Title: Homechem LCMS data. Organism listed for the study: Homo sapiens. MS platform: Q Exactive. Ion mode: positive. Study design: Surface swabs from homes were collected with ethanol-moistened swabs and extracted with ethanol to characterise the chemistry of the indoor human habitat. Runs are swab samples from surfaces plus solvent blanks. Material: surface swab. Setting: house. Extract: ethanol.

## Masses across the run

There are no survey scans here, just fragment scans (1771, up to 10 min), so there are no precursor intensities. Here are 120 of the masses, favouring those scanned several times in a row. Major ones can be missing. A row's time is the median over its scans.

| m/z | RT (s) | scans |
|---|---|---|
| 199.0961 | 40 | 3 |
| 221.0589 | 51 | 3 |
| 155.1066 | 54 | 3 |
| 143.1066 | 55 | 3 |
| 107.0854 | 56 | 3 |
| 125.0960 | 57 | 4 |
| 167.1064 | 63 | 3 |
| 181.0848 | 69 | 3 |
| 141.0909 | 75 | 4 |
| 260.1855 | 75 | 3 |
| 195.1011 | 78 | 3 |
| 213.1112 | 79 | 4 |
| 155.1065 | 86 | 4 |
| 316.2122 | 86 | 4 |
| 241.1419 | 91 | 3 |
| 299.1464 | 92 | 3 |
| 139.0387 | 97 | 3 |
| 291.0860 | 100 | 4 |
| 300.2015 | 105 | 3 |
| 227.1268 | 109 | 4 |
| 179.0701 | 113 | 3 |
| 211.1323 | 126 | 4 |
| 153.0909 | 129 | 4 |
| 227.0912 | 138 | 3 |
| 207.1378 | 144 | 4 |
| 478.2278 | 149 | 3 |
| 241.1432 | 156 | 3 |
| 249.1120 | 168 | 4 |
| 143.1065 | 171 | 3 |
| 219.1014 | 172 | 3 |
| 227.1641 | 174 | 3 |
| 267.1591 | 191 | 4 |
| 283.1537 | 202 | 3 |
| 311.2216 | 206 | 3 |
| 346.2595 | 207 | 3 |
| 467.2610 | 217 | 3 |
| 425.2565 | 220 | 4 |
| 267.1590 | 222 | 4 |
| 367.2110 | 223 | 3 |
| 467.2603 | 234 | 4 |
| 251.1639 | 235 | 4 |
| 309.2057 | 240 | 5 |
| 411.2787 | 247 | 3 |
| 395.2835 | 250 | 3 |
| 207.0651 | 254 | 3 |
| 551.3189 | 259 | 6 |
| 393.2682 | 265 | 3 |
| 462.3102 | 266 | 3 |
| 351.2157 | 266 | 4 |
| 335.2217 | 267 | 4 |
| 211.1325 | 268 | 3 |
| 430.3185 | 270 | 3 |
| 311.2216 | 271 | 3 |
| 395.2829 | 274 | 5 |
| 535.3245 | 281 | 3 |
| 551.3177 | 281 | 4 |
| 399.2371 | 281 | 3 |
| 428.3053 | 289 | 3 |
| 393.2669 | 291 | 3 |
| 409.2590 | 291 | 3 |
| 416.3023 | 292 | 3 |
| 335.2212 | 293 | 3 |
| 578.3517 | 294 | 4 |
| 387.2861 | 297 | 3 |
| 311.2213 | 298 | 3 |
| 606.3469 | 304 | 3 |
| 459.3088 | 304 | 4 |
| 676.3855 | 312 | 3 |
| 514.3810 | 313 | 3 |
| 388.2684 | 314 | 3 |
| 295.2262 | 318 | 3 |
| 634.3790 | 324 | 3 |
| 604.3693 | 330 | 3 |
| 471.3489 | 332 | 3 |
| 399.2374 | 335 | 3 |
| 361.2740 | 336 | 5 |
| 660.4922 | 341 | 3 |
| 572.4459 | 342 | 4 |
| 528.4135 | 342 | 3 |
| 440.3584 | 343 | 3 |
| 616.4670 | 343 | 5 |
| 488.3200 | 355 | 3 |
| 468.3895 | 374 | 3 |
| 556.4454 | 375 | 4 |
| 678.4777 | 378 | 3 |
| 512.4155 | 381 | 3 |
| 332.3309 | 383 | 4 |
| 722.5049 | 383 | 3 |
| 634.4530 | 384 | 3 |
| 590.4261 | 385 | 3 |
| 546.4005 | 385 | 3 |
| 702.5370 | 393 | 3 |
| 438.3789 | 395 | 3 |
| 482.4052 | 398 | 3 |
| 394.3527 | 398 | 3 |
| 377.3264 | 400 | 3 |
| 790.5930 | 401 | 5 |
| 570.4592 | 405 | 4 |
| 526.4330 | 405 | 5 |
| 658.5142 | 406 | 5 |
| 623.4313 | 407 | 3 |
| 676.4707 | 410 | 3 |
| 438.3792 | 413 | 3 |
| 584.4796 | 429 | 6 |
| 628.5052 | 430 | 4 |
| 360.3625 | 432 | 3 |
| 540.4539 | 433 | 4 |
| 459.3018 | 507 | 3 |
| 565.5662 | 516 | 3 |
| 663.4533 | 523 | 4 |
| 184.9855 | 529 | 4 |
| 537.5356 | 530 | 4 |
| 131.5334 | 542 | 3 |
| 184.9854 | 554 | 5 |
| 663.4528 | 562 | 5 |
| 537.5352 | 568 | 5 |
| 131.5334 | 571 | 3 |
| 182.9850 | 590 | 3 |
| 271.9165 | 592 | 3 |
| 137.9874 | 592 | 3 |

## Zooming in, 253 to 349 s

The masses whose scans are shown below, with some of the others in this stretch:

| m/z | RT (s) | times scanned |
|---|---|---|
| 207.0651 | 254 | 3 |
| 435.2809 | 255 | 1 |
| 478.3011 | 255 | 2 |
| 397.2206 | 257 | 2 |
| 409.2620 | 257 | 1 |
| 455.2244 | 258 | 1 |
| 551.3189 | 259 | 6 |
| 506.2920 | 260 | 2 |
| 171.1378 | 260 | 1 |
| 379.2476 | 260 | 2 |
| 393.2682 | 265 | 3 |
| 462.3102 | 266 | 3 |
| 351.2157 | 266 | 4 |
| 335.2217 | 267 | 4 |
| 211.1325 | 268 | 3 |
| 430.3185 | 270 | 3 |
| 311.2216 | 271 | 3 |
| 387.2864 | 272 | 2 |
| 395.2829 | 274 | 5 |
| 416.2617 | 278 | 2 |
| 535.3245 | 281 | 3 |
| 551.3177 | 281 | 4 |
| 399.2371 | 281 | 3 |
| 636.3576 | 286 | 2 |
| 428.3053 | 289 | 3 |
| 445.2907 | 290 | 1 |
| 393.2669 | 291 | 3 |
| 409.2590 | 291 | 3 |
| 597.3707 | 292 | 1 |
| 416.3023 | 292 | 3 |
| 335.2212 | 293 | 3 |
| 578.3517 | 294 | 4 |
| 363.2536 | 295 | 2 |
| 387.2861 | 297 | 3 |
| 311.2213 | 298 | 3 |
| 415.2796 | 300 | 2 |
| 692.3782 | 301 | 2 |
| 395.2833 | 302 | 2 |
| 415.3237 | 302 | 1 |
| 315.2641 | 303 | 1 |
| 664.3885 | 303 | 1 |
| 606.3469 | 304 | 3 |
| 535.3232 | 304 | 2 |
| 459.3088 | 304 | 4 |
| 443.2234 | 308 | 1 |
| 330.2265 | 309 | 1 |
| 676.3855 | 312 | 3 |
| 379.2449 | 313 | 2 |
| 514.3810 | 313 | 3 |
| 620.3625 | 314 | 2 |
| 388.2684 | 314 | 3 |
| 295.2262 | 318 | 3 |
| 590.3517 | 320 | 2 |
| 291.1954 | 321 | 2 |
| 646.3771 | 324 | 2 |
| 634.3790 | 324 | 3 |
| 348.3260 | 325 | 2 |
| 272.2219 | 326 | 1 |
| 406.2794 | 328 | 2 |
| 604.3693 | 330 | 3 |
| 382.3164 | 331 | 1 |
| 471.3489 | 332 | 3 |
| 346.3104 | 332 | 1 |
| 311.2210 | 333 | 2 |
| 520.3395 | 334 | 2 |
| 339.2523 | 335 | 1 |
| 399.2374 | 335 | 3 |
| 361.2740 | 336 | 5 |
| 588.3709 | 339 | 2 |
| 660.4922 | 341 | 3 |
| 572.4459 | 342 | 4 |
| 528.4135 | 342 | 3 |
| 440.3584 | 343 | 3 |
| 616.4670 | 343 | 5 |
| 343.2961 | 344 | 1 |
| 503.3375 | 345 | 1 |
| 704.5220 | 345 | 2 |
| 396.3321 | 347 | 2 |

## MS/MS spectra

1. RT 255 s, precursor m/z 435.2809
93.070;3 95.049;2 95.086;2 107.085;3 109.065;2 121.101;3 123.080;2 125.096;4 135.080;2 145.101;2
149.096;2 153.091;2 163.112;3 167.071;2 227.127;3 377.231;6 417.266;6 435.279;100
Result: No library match. No confident formula. Low-mass fragments fit 167.071 C9H11O3+, 163.112 C11H15O+, 153.091 C9H13O2+, 149.096 C10H13O+, 145.101 C11H13+, 109.065 C7H9O+, 107.085 C8H11+, 95.086 C7H11+, 95.049 C6H7O+, 93.070 C7H9+.

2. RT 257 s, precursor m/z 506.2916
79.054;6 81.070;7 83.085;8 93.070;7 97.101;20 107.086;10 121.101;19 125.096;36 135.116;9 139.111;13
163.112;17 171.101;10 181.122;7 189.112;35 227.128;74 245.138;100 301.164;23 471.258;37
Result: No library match. No confident formula. Low-mass fragments fit 163.112 C11H15O+, 139.111 C9H15O+, 135.116 C10H15+, 107.086 C8H11+, 97.101 C7H13+, 93.070 C7H9+, 83.085 C6H11+, 81.070 C6H9+, 79.054 C6H7+.

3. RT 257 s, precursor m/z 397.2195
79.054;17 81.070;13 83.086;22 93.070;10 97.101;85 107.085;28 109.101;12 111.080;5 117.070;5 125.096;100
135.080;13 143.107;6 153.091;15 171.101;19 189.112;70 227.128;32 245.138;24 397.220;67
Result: Best ion formula, uncertain: C19H34NaO7+. Another ion of the same compound would help confirm this.
Annotated peaks:
m/z 397.220 C19H34NaO7+ (precursor)
m/z 245.138 C12H21O5+ loss of C7H13NaO2
m/z 227.128 C12H19O4+ loss of C7H15NaO3
m/z 189.112 C9H17O4+
m/z 171.101 C9H15O3+
m/z 153.091 C9H13O2+
m/z 143.107 C8H15O2+
m/z 117.070 C9H9+
m/z 111.080 C7H11O+
m/z 109.101 C8H13+
m/z 107.085 C8H11+
m/z 97.101 C7H13+
m/z 93.070 C7H9+
m/z 83.086 C6H11+
m/z 81.070 C6H9+
m/z 79.054 C6H7+

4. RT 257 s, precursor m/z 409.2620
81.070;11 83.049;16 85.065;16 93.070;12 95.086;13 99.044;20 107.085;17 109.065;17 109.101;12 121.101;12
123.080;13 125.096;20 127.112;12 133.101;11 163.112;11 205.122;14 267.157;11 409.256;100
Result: Best ion formula, uncertain: C19H38NO8+. What was isolated is the M+1 isotope of that ion.

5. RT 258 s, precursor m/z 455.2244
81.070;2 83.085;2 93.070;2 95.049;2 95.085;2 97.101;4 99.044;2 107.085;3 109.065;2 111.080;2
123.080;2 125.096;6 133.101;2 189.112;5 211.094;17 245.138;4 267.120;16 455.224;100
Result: Best ion formula, uncertain: C21H36NaO9+.
Annotated peaks:
m/z 455.224 C21H36NaO9+ (precursor)
m/z 267.120 C12H20NaO5+ loss of C9H16O4
m/z 245.138 C12H21O5+
m/z 211.094 C9H16NaO4+
m/z 189.112 C9H17O4+
m/z 133.101 C10H13+
m/z 111.080 C7H11O+
m/z 109.065 C7H9O+
m/z 107.085 C8H11+
m/z 99.044 C5H7O2+
m/z 97.101 C7H13+
m/z 95.085 C7H11+
m/z 95.049 C6H7O+
m/z 93.070 C7H9+
m/z 83.085 C6H11+
m/z 81.070 C6H9+

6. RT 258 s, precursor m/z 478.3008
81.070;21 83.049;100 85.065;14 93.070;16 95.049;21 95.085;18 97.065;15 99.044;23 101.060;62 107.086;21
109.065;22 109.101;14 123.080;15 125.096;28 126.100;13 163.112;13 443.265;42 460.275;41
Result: Best ion formula, uncertain: C23H44NO9+.
Annotated peaks:
m/z 163.112 C11H15O+
m/z 109.101 C8H13+
m/z 109.065 C7H9O+
m/z 107.086 C8H11+
m/z 101.060 C5H9O2+
m/z 99.044 C5H7O2+
m/z 97.065 C6H9O+
m/z 95.085 C7H11+
m/z 95.049 C6H7O+
m/z 93.070 C7H9+
m/z 85.065 C5H9O+
m/z 83.049 C5H7O+
m/z 81.070 C6H9+

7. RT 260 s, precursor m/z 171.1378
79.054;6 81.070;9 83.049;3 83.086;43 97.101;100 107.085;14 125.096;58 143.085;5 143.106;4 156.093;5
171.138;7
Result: Tentatively the lipid FA 8:1 ethyl ester (C10H18O2, [M+H]+).
Annotated peaks:
m/z 171.138 C10H19O2+ (precursor)
m/z 107.085 C8H11+
m/z 97.101 C7H13+ loss of C3H6O2
m/z 83.086 C6H11+ loss of C4H8O2
m/z 81.070 C6H9+ loss of C4H10O2
m/z 79.054 C6H7+

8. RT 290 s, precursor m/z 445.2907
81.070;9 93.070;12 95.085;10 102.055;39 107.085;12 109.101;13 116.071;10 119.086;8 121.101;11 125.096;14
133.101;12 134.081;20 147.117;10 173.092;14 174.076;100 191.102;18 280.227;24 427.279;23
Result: Likely formula C22H40N2O7 ([M+H]+, ion C22H41N2O7+).
Annotated peaks:
m/z 427.279 C22H39N2O6+ loss of H2O
m/z 280.227 C17H30NO2+ loss of C5H11NO5
m/z 191.102 C7H15N2O4+
m/z 174.076 C7H12NO4+
m/z 173.092 C7H13N2O3+
m/z 147.117 C11H15+
m/z 134.081 C5H12NO3+
m/z 133.101 C10H13+
m/z 119.086 C9H11+
m/z 116.071 C5H10NO2+
m/z 109.101 C8H13+
m/z 107.085 C8H11+
m/z 102.055 C4H8NO2+
m/z 95.085 C7H11+
m/z 93.070 C7H9+
m/z 81.070 C6H9+

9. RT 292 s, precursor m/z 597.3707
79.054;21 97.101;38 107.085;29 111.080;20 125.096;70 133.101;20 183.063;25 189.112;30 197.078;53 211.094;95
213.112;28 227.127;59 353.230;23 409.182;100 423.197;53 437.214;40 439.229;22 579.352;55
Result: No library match. No confident formula. Low-mass fragments fit 133.101 C10H13+, 111.080 C7H11O+, 107.085 C8H11+, 97.101 C7H13+, 79.054 C6H7+.

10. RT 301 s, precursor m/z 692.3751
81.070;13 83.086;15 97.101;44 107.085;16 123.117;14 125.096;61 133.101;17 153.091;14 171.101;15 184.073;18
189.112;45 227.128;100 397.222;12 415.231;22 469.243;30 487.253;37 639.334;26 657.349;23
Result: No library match. Candidate ion formulas, none certain: C35H54N3O11+ 0.17. Low-mass fragments fit 133.101 C10H13+, 123.117 C9H15+, 107.085 C8H11+, 97.101 C7H13+, 83.086 C6H11+, 81.070 C6H9+.

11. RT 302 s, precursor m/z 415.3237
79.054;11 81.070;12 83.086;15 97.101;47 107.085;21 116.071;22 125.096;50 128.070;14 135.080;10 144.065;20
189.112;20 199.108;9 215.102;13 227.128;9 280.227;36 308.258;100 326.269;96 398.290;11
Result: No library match. No confident formula. Low-mass fragments fit 144.065 C6H10NO3+, 128.070 C6H10NO2+, 116.071 C5H10NO2+, 107.085 C8H11+, 97.101 C7H13+, 83.086 C6H11+, 81.070 C6H9+, 79.054 C6H7+.

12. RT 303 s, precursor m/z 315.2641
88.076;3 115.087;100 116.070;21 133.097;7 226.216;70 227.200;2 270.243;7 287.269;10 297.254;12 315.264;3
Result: Likely formula C17H34N2O3 ([M+H]+, ion C17H35N2O3+).
Annotated peaks:
m/z 315.264 C17H35N2O3+ (precursor)
m/z 297.254 C17H33N2O2+ loss of H2O
m/z 287.269 C16H35N2O2+ loss of CO
m/z 270.243 C16H32NO2+ loss of CH3NO
m/z 226.216 C14H28NO+ loss of C3H7NO2
m/z 133.097 C5H13N2O2+ loss of C12H22O
m/z 116.070 C5H10NO2+ loss of C12H25NO
m/z 115.087 C5H11N2O+

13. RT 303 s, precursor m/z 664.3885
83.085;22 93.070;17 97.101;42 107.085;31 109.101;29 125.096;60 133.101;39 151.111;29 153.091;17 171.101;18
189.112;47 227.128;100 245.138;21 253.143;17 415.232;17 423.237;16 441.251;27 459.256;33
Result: Likely formula C32H54O13 ([M+NH4]+, ion C32H58NO13+).
Annotated peaks:
m/z 415.232 C21H35O8+
m/z 253.143 C14H21O4+
m/z 245.138 C12H21O5+
m/z 227.128 C12H19O4+
m/z 189.112 C9H17O4+
m/z 171.101 C9H15O3+
m/z 153.091 C9H13O2+
m/z 151.111 C10H15O+
m/z 133.101 C10H13+
m/z 109.101 C8H13+
m/z 107.085 C8H11+
m/z 97.101 C7H13+
m/z 93.070 C7H9+
m/z 83.085 C6H11+

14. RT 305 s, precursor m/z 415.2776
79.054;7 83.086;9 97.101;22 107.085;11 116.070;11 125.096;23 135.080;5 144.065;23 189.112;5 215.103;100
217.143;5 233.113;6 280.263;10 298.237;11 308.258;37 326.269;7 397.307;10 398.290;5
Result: Likely formula C21H38N2O6 ([M+H]+, ion C21H39N2O6+).
Annotated peaks:
m/z 326.269 C19H36NO3+ loss of C2H3NO3
m/z 308.258 C19H34NO2+ loss of C2H5NO4
m/z 298.237 C17H32NO3+ loss of C4H7NO3
m/z 280.263 C18H34NO+ loss of C3H5NO5
m/z 233.113 C9H17N2O5+ loss of C12H22O
m/z 217.143 C11H21O4+ loss of C10H18N2O2
m/z 215.103 C9H15N2O4+
m/z 189.112 C9H17O4+
m/z 144.065 C6H10NO3+
m/z 116.070 C5H10NO2+
m/z 107.085 C8H11+
m/z 97.101 C7H13+
m/z 83.086 C6H11+
m/z 79.054 C6H7+

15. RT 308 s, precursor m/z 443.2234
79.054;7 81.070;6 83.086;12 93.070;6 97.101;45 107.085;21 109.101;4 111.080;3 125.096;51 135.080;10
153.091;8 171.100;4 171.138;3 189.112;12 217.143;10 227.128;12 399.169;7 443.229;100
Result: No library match. No confident formula. Low-mass fragments fit 171.138 C10H19O2+, 111.080 C7H11O+, 109.101 C8H13+, 107.085 C8H11+, 97.101 C7H13+, 93.070 C7H9+, 83.086 C6H11+, 81.070 C6H9+, 79.054 C6H7+.

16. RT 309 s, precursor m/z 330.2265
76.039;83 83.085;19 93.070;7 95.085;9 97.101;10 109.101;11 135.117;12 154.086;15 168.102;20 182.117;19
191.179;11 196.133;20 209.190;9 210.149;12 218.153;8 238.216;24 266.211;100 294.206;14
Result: Tentatively the lipid FA 15:1;O2 amide of glycine (C17H31NO5, [M+H]+).
Annotated peaks:
m/z 294.206 C17H28NO3+ loss of 2 H2O
m/z 266.211 C16H28NO2+ loss of CH2O2 + H2O
m/z 238.216 C15H28NO+ loss of C2H4O4
m/z 218.153 C14H20NO+
m/z 210.149 C12H20NO2+ loss of C5H12O3
m/z 209.190 C14H25O+ loss of C3H7NO4
m/z 196.133 C11H18NO2+ loss of C6H14O3
m/z 191.179 C14H23+ loss of C3H9NO5
m/z 182.117 C10H16NO2+ loss of C7H16O3
m/z 168.102 C9H14NO2+ loss of C8H18O3
m/z 154.086 C8H12NO2+ loss of C9H20O3
m/z 135.117 C10H15+ loss of C7H17NO5
m/z 109.101 C8H13+
m/z 97.101 C7H13+
m/z 95.085 C7H11+
m/z 93.070 C7H9+
m/z 83.085 C6H11+
m/z 76.039 C2H6NO2+

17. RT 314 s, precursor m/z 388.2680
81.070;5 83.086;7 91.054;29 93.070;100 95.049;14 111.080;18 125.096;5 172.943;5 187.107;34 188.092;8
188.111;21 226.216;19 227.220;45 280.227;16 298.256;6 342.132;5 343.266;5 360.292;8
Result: Ion formula C20H38NO6+; adduct and structure open. This scan alone may not settle the call.
Annotated peaks:
m/z 280.227 C17H30NO2+ loss of C3H8O4
m/z 226.216 C14H28NO+ loss of C6H10O5
m/z 188.092 C8H14NO4+
m/z 111.080 C7H11O+
m/z 95.049 C6H7O+
m/z 93.070 C7H9+
m/z 91.054 C7H7+
m/z 83.086 C6H11+
m/z 81.070 C6H9+

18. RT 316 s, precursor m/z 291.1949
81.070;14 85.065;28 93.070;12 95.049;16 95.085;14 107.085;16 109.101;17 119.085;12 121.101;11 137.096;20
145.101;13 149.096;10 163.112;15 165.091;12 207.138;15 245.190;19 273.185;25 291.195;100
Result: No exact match. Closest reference: 1,7,7-Trimethyl-1,2,3,3a,5a,6,7,8-Octahydrocyclopenta[c]pentalene-4-Carboxylic Acid, CC1CCC2C(C(=O)O)=CC3CC(C)(C)CC132 ([M+H]+ 235.1693), shifted by +56.0262 (+C3H4O). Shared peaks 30, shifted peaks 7. So [M+H]+ of C18H26O3. The scaffold is a hypothesis.
Annotated peaks:
m/z 291.195 C18H27O3+ (precursor)
m/z 273.185 C18H25O2+ loss of H2O
m/z 245.190 C17H25O+ loss of CH2O2
m/z 207.138 C13H19O2+ loss of C5H8O
m/z 163.112 C11H15O+ loss of C7H12O2
m/z 149.096 C10H13O+ loss of C8H14O2
m/z 145.101 C11H13+ loss of C7H14O3
m/z 137.096 C9H13O+ loss of C9H14O2
m/z 119.085 C9H11+ loss of C9H16O3
m/z 109.101 C8H13+ loss of C10H14O3
m/z 107.085 C8H11+ loss of C10H16O3
m/z 95.085 C7H11+ loss of C11H16O3
m/z 93.070 C7H9+ loss of C11H18O3
m/z 81.070 C6H9+

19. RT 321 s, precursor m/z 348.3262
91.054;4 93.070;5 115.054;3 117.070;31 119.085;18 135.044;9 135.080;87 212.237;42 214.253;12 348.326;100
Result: Ion formula C23H42NO+; adduct and structure open. Likely class: Benzene and substituted derivatives.
Annotated peaks:
m/z 348.326 C23H42NO+ (precursor)
m/z 214.253 C14H32N+ loss of C9H10O
m/z 212.237 C14H30N+ loss of C9H12O
m/z 119.085 C9H11+
m/z 117.070 C9H9+
m/z 93.070 C7H9+
m/z 91.054 C7H7+
Candidates for C23H42NO [M]+, with the chance of each:
0.15 dodecyl-[[2-(1-hydroxyethyl)phenyl]methyl]-dimethylazanium, CCCCCCCCCCCC[N+](C)(C)Cc1ccccc1C(C)O
0.05 CCCCCCCCCCCC[N+](C)(C)C(C)C(O)c1ccccc1
0.80 not listed

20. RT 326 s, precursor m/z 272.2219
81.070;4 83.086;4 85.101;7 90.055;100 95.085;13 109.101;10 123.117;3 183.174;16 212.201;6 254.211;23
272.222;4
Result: Level 3: C15H29NO3 | [M+H]+ | CCCCCCCCCCCC(=O)NC(C)C(=O)O or isomer Ambiguous: N-Dodecanoyl-N-methylglycine fits too.
Annotated peaks:
m/z 272.222 C15H30NO3+ (precursor)
m/z 183.174 C12H23O+ loss of C3H7NO2
m/z 123.117 C9H15+ loss of C6H15NO3
m/z 109.101 C8H13+ loss of C7H17NO3
m/z 95.085 C7H11+ loss of C8H19NO3
m/z 90.055 C3H8NO2+ loss of C12H22O
m/z 85.101 C6H13+ loss of C9H17NO3
m/z 83.086 C6H11+ loss of C9H19NO3
m/z 81.070 C6H9+ loss of C9H21NO3

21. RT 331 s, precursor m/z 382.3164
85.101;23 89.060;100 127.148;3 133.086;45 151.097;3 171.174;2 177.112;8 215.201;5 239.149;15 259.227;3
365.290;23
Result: Likely formula C19H40O6 ([M+NH4]+, ion C19H44NO6+).
Annotated peaks:
m/z 365.290 C19H41O6+ loss of NH3
m/z 239.149 C10H23O6+ loss of C9H21N
m/z 177.112 C8H17O4+
m/z 133.086 C6H13O3+
m/z 89.060 C4H9O2+
m/z 85.101 C6H13+

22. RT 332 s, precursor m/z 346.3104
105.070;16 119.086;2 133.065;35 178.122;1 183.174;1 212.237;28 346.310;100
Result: Likely formula C23H40NO ([M]+, ion C23H40NO+).
Annotated peaks:
m/z 346.310 C23H40NO+ (precursor)
m/z 212.237 C14H30N+ loss of C9H10O
m/z 133.065 C9H9O+
m/z 119.086 C9H11+
m/z 105.070 C8H9+
Candidates for C23H40NO [M]+, with the chance of each:
0.18 CCCCCCCCCCCC[N+](C)(C)Cc1ccc(C(C)=O)cc1 (in silico)
0.82 not listed

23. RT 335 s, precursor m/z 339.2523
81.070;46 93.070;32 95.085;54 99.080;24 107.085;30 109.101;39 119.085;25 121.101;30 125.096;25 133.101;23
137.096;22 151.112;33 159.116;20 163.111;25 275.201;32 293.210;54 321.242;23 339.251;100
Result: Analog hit: FA 18:2;O3 | [M+H-H2O]+ | delta +28.0313 | +C2H4. (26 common, 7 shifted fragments) Ion formula C20H35O4+. The scaffold is a hypothesis.
Annotated peaks:
m/z 339.251 C20H35O4+ (precursor)
m/z 321.242 C20H33O3+ loss of H2O
m/z 293.210 C18H29O3+ loss of C2H6O
m/z 275.201 C18H27O2+
m/z 163.111 C11H15O+ loss of C9H20O3
m/z 159.116 C12H15+
m/z 151.112 C10H15O+ loss of C10H20O3
m/z 137.096 C9H13O+
m/z 133.101 C10H13+
m/z 119.085 C9H11+
m/z 109.101 C8H13+
m/z 107.085 C8H11+
m/z 95.085 C7H11+
m/z 93.070 C7H9+
m/z 81.070 C6H9+

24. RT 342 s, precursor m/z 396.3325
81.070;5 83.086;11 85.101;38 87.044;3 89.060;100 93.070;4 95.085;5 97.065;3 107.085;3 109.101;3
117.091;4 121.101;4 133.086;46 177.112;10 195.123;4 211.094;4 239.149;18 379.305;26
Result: Likely formula C20H42O6 ([M+NH4]+, ion C20H46NO6+).
Annotated peaks:
m/z 379.305 C20H43O6+ loss of NH3
m/z 239.149 C10H23O6+ loss of C10H23N
m/z 195.123 C8H19O5+
m/z 177.112 C8H17O4+
m/z 133.086 C6H13O3+
m/z 95.085 C7H11+
m/z 89.060 C4H9O2+
m/z 85.101 C6H13+
m/z 83.086 C6H11+
m/z 81.070 C6H9+
Candidates for C20H42O6 [M+NH4]+, with the chance of each:
0.52 2-[2-[2-[2-(2-decoxyethoxy)ethoxy]ethoxy]ethoxy]ethanol, CCCCCCCCCCOCCOCCOCCOCCOCCO
0.06 CCCCC(C)CCCCOCCOCCOCCOCCOCCO
0.05 CCCCCCC(C)CCOCCOCCOCCOCCOCCO
0.04 CC(C)CCCCCCCOCCOCCOCCOCCOCCO
0.04 CCCCCC(C)CCCOCCOCCOCCOCCOCCO
0.29 not listed

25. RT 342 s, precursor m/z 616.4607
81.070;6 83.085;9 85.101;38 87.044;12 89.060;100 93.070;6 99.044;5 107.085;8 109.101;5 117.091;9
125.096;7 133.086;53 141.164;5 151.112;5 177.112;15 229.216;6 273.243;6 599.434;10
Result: Tentatively CCCCCCCCCCOCCOCCOCCOCCOCCOCCOCCOCCOCCOCCO or a related isomer (C30H62O11, [M+NH4]+). Likely class: Organooxygen compounds.
Annotated peaks:
m/z 599.434 C30H63O11+ loss of NH3
m/z 273.243 C16H33O3+
m/z 229.216 C14H29O2+
m/z 177.112 C8H17O4+
m/z 151.112 C10H15O+
m/z 141.164 C10H21+
m/z 133.086 C6H13O3+
m/z 117.091 C6H13O2+
m/z 109.101 C8H13+
m/z 107.085 C8H11+
m/z 99.044 C5H7O2+
m/z 93.070 C7H9+
m/z 89.060 C4H9O2+
m/z 87.044 C4H7O2+
m/z 85.101 C6H13+
m/z 83.085 C6H11+
m/z 81.070 C6H9+
Candidates for C30H62O11 [M+NH4]+, with the chance of each:
0.35 CCCCCCCCCCOCCOCCOCCOCCOCCOCCOCCOCCOCCOCCO
0.65 not listed

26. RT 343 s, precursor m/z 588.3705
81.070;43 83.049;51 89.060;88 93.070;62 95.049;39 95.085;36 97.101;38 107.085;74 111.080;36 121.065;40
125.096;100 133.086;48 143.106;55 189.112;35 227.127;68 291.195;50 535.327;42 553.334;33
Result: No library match. No confident formula. Precursor loses H2O + NH3 to 553.334. Low-mass fragments fit 143.106 C8H15O2+, 133.086 C6H13O3+, 121.065 C8H9O+, 111.080 C7H11O+, 107.085 C8H11+, 97.101 C7H13+, 95.085 C7H11+, 95.049 C6H7O+, 93.070 C7H9+, 89.060 C4H9O2+, 83.049 C5H7O+, 81.070 C6H9+. Possible markers: 133.086 (polyethylene glycol unit), 89.060 (polyethylene glycol unit).

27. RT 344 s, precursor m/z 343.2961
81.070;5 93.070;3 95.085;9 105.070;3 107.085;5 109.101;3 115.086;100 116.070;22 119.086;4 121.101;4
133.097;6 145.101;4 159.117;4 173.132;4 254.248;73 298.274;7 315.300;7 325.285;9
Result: Ion formula C19H39N2O3+; adduct and structure open.
Annotated peaks:
m/z 325.285 C19H37N2O2+ loss of H2O
m/z 315.300 C18H39N2O2+ loss of CO
m/z 298.274 C18H36NO2+ loss of CH3NO
m/z 254.248 C16H32NO+ loss of C3H7NO2
m/z 145.101 C11H13+
m/z 133.097 C5H13N2O2+
m/z 119.086 C9H11+
m/z 116.070 C5H10NO2+
m/z 115.086 C5H11N2O+
m/z 107.085 C8H11+
m/z 95.085 C7H11+
m/z 81.070 C6H9+

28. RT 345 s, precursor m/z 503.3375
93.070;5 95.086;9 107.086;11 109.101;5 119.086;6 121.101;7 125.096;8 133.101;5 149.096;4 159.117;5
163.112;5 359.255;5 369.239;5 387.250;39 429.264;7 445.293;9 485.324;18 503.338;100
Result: Best ion formula, uncertain: C30H47O6+. This scan alone may not settle the call.
Annotated peaks:
m/z 503.338 C30H47O6+ (precursor)
m/z 485.324 C30H45O5+ loss of H2O
m/z 445.293 C27H41O5+ loss of C3H6O
m/z 429.264 C26H37O5+ loss of C4H10O
m/z 163.112 C11H15O+
m/z 159.117 C12H15+
m/z 149.096 C10H13O+
m/z 133.101 C10H13+
m/z 119.086 C9H11+
m/z 109.101 C8H13+
m/z 107.086 C8H11+
m/z 95.086 C7H11+
m/z 93.070 C7H9+

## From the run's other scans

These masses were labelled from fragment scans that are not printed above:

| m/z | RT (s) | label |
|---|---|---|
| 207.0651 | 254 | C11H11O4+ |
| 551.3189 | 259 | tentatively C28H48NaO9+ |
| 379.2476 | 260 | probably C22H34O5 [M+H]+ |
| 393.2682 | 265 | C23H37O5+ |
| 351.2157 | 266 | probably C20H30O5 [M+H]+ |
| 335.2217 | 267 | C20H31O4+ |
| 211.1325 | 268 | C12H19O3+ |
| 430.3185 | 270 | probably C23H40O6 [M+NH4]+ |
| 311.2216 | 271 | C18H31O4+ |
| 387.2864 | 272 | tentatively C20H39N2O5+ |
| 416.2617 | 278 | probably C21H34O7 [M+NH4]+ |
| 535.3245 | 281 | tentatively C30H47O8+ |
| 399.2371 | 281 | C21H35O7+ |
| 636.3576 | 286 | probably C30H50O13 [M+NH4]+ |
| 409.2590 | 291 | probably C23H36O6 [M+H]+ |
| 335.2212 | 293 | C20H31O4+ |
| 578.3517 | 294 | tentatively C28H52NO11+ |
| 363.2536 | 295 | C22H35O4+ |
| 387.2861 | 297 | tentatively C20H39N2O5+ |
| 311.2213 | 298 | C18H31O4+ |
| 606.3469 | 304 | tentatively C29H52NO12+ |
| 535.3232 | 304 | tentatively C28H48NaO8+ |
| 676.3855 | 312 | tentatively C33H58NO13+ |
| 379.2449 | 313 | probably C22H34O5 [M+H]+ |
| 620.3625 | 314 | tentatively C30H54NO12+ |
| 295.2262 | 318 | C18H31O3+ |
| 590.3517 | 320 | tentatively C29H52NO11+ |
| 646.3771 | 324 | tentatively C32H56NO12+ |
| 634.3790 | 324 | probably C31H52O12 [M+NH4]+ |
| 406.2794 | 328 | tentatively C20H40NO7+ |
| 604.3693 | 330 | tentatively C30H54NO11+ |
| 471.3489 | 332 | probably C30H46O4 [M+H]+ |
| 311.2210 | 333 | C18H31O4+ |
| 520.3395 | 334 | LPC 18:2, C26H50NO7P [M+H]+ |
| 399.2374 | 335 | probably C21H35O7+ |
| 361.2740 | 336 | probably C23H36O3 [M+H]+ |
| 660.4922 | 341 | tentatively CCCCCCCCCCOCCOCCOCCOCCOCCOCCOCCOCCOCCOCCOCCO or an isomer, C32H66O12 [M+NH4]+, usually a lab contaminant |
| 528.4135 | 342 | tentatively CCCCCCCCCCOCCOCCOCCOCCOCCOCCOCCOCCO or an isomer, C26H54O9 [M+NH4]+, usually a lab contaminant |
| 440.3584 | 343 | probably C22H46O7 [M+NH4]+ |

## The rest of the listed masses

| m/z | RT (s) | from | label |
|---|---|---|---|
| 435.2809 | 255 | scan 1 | unlabelled |
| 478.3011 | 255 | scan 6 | tentatively C23H44NO9+ |
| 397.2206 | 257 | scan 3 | tentatively C19H34NaO7+ |
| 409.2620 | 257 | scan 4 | perhaps an isotope peak of C19H38NO8+ |
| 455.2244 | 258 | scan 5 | tentatively C21H36NaO9+ |
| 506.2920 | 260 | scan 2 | unlabelled |
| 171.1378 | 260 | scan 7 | tentatively FA 8:1 ethyl ester, C10H18O2 [M+H]+ |
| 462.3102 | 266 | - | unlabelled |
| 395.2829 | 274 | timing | probably [M+H-H2O]+ of the molecule that gives 430.3185 (C23H40O6) |
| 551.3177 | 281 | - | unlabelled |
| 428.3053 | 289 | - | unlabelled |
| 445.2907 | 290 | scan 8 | probably C22H40N2O7 [M+H]+ |
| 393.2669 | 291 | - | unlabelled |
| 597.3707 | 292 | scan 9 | unlabelled |
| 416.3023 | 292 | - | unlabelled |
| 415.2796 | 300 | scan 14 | probably C21H38N2O6 [M+H]+ |
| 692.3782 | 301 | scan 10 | unlabelled |
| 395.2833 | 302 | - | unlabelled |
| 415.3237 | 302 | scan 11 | unlabelled |
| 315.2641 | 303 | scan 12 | probably C17H34N2O3 [M+H]+ |
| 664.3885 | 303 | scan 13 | probably C32H54O13 [M+NH4]+ |
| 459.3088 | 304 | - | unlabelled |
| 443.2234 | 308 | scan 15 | unlabelled |
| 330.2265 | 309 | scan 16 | tentatively FA 15:1;O2 amide of glycine, C17H31NO5 [M+H]+ |
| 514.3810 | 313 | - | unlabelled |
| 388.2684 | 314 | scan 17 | probably C20H38NO6+ |
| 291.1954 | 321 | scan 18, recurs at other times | probably C18H26O3 [M+H]+ (perhaps background, or a peak's tail) |
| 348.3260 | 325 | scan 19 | C23H42NO+ |
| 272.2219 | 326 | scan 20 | tentatively CCCCCCCCCCCC(=O)NC(C)C(=O)O or an isomer, C15H29NO3 [M+H]+ |
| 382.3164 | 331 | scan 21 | probably C19H40O6 [M+NH4]+ |
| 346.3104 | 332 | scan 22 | probably C23H40NO [M]+ |
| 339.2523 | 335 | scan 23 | C20H35O4+ |
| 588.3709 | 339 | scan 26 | unlabelled |
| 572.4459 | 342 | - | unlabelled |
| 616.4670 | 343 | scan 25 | tentatively CCCCCCCCCCOCCOCCOCCOCCOCCOCCOCCOCCOCCOCCO or an isomer, C30H62O11 [M+NH4]+, usually a lab contaminant |
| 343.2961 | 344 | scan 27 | C19H39N2O3+ |
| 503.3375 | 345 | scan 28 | tentatively C30H47O6+ |
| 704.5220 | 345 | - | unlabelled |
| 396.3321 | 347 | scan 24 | probably C20H42O6 [M+NH4]+ |

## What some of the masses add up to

- At 270 s, 2 masses probably come from one molecule, C23H40O6: 430.3185 [M+NH4]+ and 395.2829 [M+H-H2O]+.